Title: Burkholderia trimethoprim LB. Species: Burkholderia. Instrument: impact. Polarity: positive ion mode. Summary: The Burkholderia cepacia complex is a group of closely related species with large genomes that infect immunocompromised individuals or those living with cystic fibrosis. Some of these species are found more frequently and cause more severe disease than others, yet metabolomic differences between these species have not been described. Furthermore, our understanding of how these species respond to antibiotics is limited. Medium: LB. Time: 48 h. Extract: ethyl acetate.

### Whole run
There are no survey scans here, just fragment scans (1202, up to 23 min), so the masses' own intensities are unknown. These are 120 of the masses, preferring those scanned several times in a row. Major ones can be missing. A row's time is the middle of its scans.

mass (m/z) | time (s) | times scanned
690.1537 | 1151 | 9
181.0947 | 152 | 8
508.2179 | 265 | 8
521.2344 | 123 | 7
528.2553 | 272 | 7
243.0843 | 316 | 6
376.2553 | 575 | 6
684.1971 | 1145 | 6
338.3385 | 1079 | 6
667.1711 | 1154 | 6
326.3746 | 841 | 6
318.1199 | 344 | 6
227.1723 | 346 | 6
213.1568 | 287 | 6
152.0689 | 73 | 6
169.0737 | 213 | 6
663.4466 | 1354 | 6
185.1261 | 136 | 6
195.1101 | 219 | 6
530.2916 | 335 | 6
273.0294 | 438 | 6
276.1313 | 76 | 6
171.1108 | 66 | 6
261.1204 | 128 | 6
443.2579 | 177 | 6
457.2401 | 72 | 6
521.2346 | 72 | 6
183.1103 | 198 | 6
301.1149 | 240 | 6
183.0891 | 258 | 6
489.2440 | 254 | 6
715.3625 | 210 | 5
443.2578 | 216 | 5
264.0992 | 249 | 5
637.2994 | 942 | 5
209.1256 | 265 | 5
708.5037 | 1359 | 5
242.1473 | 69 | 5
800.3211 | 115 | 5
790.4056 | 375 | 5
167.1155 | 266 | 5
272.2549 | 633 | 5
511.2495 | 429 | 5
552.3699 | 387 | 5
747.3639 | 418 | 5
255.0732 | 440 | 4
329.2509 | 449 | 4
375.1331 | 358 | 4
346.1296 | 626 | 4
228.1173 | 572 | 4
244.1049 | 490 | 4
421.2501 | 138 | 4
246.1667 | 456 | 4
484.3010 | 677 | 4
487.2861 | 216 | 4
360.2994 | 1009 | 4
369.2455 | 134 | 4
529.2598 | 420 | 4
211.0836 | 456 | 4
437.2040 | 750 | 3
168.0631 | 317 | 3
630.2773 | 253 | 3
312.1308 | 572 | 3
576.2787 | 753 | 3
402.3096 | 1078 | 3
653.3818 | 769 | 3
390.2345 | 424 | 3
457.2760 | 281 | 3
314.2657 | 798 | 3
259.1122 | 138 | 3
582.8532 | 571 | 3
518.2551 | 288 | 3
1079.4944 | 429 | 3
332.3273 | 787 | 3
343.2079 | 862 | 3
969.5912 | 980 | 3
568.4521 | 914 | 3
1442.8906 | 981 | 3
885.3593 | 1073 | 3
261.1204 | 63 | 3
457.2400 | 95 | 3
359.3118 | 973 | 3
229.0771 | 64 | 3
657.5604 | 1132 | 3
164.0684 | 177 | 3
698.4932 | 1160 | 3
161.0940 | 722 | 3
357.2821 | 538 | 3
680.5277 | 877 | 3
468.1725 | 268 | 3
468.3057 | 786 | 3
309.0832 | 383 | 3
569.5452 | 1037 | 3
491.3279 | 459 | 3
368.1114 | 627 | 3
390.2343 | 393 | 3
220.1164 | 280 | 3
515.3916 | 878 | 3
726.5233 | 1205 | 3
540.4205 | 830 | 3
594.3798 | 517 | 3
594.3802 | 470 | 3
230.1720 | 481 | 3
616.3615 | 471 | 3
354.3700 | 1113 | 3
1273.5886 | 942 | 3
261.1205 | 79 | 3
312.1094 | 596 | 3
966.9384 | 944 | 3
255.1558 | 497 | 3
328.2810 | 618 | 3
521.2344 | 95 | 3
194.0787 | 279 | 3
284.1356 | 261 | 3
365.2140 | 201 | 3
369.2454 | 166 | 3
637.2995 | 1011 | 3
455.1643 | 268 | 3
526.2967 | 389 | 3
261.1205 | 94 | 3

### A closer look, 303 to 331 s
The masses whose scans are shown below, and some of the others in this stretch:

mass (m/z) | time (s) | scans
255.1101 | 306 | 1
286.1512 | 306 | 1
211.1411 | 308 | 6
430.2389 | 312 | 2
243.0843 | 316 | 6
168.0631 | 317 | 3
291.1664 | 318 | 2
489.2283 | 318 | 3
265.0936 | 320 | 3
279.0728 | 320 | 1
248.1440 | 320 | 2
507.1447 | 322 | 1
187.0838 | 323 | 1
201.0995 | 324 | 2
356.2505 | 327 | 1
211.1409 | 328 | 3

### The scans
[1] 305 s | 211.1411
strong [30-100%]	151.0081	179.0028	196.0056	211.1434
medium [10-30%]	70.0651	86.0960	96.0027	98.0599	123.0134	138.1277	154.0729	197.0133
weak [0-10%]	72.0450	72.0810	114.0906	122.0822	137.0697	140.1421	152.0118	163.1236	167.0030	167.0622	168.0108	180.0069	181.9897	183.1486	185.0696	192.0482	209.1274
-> Composition C11H19N2O2+; not identified further.

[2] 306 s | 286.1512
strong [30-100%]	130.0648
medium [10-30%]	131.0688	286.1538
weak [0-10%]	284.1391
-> Likely formula C16H19N3O2 ([M+H]+, ion C16H20N3O2+). Estimated probability 0.71.
Peak assignments: 130.0648 C9H8N+ | 286.1538 C16H20N3O2+ (precursor)

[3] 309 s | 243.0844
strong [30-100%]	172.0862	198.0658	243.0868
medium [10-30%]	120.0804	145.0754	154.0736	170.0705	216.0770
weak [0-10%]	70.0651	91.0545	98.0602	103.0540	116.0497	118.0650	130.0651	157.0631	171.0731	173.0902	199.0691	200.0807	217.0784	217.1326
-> C12H10N4O2, seen as [M+H]+; assigned to lumichrome, Cc1cc2nc3[nH]c(=O)[nH]c(=O)c3nc2cc1C. Estimated probability 0.91. Likely class: Pteridines and derivatives.
Peak assignments: 91.0545 C7H7+ | 103.0540 C8H7+ | 118.0650 C8H8N+ | 130.0651 C9H8N+ | 145.0754 C9H9N2+ | 170.0705 C10H8N3+ | 172.0862 C10H10N3+ | 198.0658 C11H8N3O+ | 200.0807 C11H10N3O+ | 216.0770 C11H10N3O2+ | 243.0868 C12H11N4O2+ (precursor)
Candidates for C12H10N4O2 [M+H]+, with the chance of each: lumichrome, Cc1cc2nc3[nH]c(=O)[nH]c(=O)c3nc2cc1C 91% | other 9%

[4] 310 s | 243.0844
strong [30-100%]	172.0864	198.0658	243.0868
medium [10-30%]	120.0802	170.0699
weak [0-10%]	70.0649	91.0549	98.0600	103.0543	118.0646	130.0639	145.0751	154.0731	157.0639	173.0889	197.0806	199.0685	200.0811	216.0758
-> C12H10N4O2, seen as [M+H]+; assigned to lumichrome, Cc1cc2nc3[nH]c(=O)[nH]c(=O)c3nc2cc1C. Estimated probability 0.92. Likely class: Pteridines and derivatives.
Peak assignments: 103.0543 C8H7+ | 118.0646 C8H8N+ | 130.0639 C9H8N+ | 145.0751 C9H9N2+ | 170.0699 C10H8N3+ | 172.0864 C10H10N3+ | 198.0658 C11H8N3O+ | 200.0811 C11H10N3O+ | 216.0758 C11H10N3O2+ | 243.0868 C12H11N4O2+ (precursor)
Candidates for C12H10N4O2 [M+H]+, with the chance of each: lumichrome, Cc1cc2nc3[nH]c(=O)[nH]c(=O)c3nc2cc1C 92% | other 8%

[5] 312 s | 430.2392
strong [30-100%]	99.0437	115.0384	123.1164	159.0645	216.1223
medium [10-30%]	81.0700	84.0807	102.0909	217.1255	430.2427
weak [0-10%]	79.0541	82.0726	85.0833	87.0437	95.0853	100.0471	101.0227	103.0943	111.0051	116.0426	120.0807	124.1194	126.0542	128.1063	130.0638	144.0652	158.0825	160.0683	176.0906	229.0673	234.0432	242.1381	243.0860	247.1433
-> Likely COC(=O)CCC(=O)OCCN1C(C)(C)CC(OC(=O)CCC(=O)OC)CC1(C)C (C21H35NO8, [M+H]+). Estimated probability 0.77.
Peak assignments: 81.0700 C6H9+ | 84.0807 C5H10N+ tetrahydropyridinium (piperidine type) | 95.0853 C7H11+ | 99.0437 C5H7O2+ | 102.0909 C5H12NO+ | 115.0384 C5H7O3+ | 123.1164 C9H15+ | 159.0645 C7H11O4+ | 216.1223 C10H18NO4+ | 242.1381 C12H20NO4+ | 430.2427 C21H36NO8+ (precursor)
Candidates for C21H35NO8 [M+H]+, with the chance of each: COC(=O)CCC(=O)OCCN1C(C)(C)CC(OC(=O)CCC(=O)OC)CC1(C)C 77% | other 23%

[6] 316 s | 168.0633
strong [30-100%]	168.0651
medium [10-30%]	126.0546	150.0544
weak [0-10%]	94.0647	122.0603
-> Likely formula C8H9NO3 ([M+H]+, ion C8H10NO3+). Estimated probability 0.99.
Peak assignments: 94.0647 C6H8N+ | 122.0603 C7H8NO+ | 126.0546 C6H8NO2+ | 150.0544 C8H8NO2+ | 168.0651 C8H10NO3+ (precursor)

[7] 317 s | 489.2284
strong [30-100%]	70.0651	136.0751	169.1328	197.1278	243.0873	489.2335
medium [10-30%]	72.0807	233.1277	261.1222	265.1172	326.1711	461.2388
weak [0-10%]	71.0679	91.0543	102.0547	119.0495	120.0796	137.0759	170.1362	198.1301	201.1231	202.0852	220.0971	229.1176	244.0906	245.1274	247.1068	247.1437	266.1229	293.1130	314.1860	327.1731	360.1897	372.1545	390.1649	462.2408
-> Low-mass fragments fit 102.0547 C4H8NO2+, 72.0807 C4H10N+, 70.0651 C4H8N+. Often a marker: 70.0651 (proline immonium); isomers are possible. No formula scored well. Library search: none.

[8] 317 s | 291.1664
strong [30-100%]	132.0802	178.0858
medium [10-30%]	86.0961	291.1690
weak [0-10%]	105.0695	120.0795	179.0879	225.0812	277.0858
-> Low-mass fragments fit 86.0961 C5H12N+. Often a marker: 86.0961 (leucine or isoleucine immonium); isomers are possible. Formula candidates: C11H23N4O5+ 0.45. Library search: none.

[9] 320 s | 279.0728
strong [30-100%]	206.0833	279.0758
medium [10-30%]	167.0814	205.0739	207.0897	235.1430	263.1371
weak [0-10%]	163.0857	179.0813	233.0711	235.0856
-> Mass differences fit C2H2O3 to 205.0739. Formula candidates: C14H12N2NaO3+ 0.08. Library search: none.

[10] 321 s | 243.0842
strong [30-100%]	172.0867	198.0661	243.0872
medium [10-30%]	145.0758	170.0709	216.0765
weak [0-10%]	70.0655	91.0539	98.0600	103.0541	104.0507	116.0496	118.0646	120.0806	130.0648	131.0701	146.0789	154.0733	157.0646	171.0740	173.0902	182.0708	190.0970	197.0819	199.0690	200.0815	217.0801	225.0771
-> Low-mass fragments fit 120.0806 C8H10N+, 103.0541 C8H7+. No formula scored well. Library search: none.

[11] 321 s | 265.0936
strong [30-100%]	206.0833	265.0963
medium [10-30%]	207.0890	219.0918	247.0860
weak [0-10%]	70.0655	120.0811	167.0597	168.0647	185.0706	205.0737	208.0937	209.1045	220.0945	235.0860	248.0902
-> Formula candidates: C14H14N2NaO2+ 0.11. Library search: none.

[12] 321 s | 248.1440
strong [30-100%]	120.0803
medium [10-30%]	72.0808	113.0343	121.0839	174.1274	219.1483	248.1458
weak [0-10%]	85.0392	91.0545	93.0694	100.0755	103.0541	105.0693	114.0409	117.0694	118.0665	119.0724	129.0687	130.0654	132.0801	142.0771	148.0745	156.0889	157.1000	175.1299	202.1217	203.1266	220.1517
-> Formula candidates: C18H18N+ 0.55. Assuming C18H18N+: assigned product ions: 120.0803 C8H10N+, 117.0694 C9H9+, 105.0693 C8H9+, 103.0541 C8H7+, 91.0545 C7H7+, 72.0808 C4H10N+. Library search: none.

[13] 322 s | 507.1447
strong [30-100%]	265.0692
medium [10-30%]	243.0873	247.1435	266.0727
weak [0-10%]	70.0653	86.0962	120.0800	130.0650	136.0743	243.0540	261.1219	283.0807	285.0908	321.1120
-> Low-mass fragments fit 70.0653 C4H8N+. Formula candidates: C19H27N2O14+ 0.27. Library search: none.

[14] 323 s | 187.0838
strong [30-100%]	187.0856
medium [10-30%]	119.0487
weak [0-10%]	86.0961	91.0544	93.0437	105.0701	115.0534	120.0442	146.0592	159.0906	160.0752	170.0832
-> Tentative composition C11H11N2O+. Estimated probability 0.89.
Peak assignments: 91.0544 C7H7+ | 93.0437 C5H5N2+ | 105.0701 C8H9+ | 115.0534 C9H7+ | 119.0487 C8H7O+ | 120.0442 C7H6NO+ | 146.0592 C9H8NO+ | 159.0906 C10H11N2+ | 160.0752 C10H10NO+ | 187.0856 C11H11N2O+ (precursor)

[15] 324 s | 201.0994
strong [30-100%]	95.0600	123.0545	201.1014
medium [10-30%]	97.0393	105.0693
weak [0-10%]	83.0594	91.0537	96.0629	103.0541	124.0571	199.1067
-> Likely formula C12H12N2O ([M+H]+, ion C12H13N2O+). Estimated probability 0.87.
Peak assignments: 83.0594 C4H7N2+ | 91.0537 C7H7+ | 95.0600 C5H7N2+ | 97.0393 C4H5N2O+ | 103.0541 C8H7+ | 105.0693 C8H9+ | 123.0545 C6H7N2O+ | 201.1014 C12H13N2O+ (precursor)

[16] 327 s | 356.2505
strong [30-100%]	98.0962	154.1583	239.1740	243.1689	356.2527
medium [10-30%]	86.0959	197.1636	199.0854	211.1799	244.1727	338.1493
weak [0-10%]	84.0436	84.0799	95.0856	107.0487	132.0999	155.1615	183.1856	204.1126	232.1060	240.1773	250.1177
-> Likely formula C18H33N3O4 ([M+H]+, ion C18H34N3O4+). Estimated probability 0.77.
Peak assignments: 84.0436 C4H6NO+ | 84.0799 C5H10N+ | 86.0959 C5H12N+ | 98.0962 C6H12N+ | 107.0487 C7H7O+ | 154.1583 C10H20N+ | 183.1856 C11H23N2+ | 197.1636 C11H21N2O+ | 211.1799 C12H23N2O+ | 239.1740 C13H23N2O2+ | 243.1689 C12H23N2O3+ | 356.2527 C18H34N3O4+ (precursor)

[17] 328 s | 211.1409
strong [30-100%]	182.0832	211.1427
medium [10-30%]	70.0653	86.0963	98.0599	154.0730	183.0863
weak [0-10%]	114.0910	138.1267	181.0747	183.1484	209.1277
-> Low-mass fragments fit 86.0963 C5H12N+, 70.0653 C4H8N+. Often a marker: 86.0963 (leucine or isoleucine immonium), 70.0653 (proline immonium); isomers are possible. No formula scored well. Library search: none.

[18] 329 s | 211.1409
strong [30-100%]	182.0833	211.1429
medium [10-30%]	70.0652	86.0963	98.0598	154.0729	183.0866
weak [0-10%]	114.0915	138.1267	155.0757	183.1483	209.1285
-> Low-mass fragments fit 86.0963 C5H12N+, 70.0652 C4H8N+. Often a marker: 86.0963 (leucine or isoleucine immonium), 70.0652 (proline immonium); isomers are possible. No formula scored well. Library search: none.

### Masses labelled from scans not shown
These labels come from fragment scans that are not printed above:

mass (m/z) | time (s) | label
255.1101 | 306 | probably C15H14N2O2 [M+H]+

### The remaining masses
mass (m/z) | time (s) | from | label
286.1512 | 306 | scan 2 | probably C16H19N3O2 [M+H]+
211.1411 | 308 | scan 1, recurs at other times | probably C11H19N2O2+ (perhaps background, or a peak's tail)
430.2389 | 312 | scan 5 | likely COC(=O)CCC(=O)OCCN1C(C)(C)CC(OC(=O)CCC(=O)OC)CC1(C)C, C21H35NO8 [M+H]+, usually a lab contaminant
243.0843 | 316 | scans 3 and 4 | lumichrome, C12H10N4O2 [M+H]+
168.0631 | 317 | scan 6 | probably C8H9NO3 [M+H]+
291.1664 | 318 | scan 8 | not assigned
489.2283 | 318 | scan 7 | not assigned
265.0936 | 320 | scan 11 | not assigned
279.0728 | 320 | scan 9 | not assigned
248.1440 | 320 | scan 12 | not assigned
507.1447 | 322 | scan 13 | not assigned
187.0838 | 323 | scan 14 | tentatively C11H11N2O+
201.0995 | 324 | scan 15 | probably C12H12N2O [M+H]+
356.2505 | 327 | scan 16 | probably C18H33N3O4 [M+H]+
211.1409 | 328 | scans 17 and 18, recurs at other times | not assigned (perhaps background, or a peak's tail)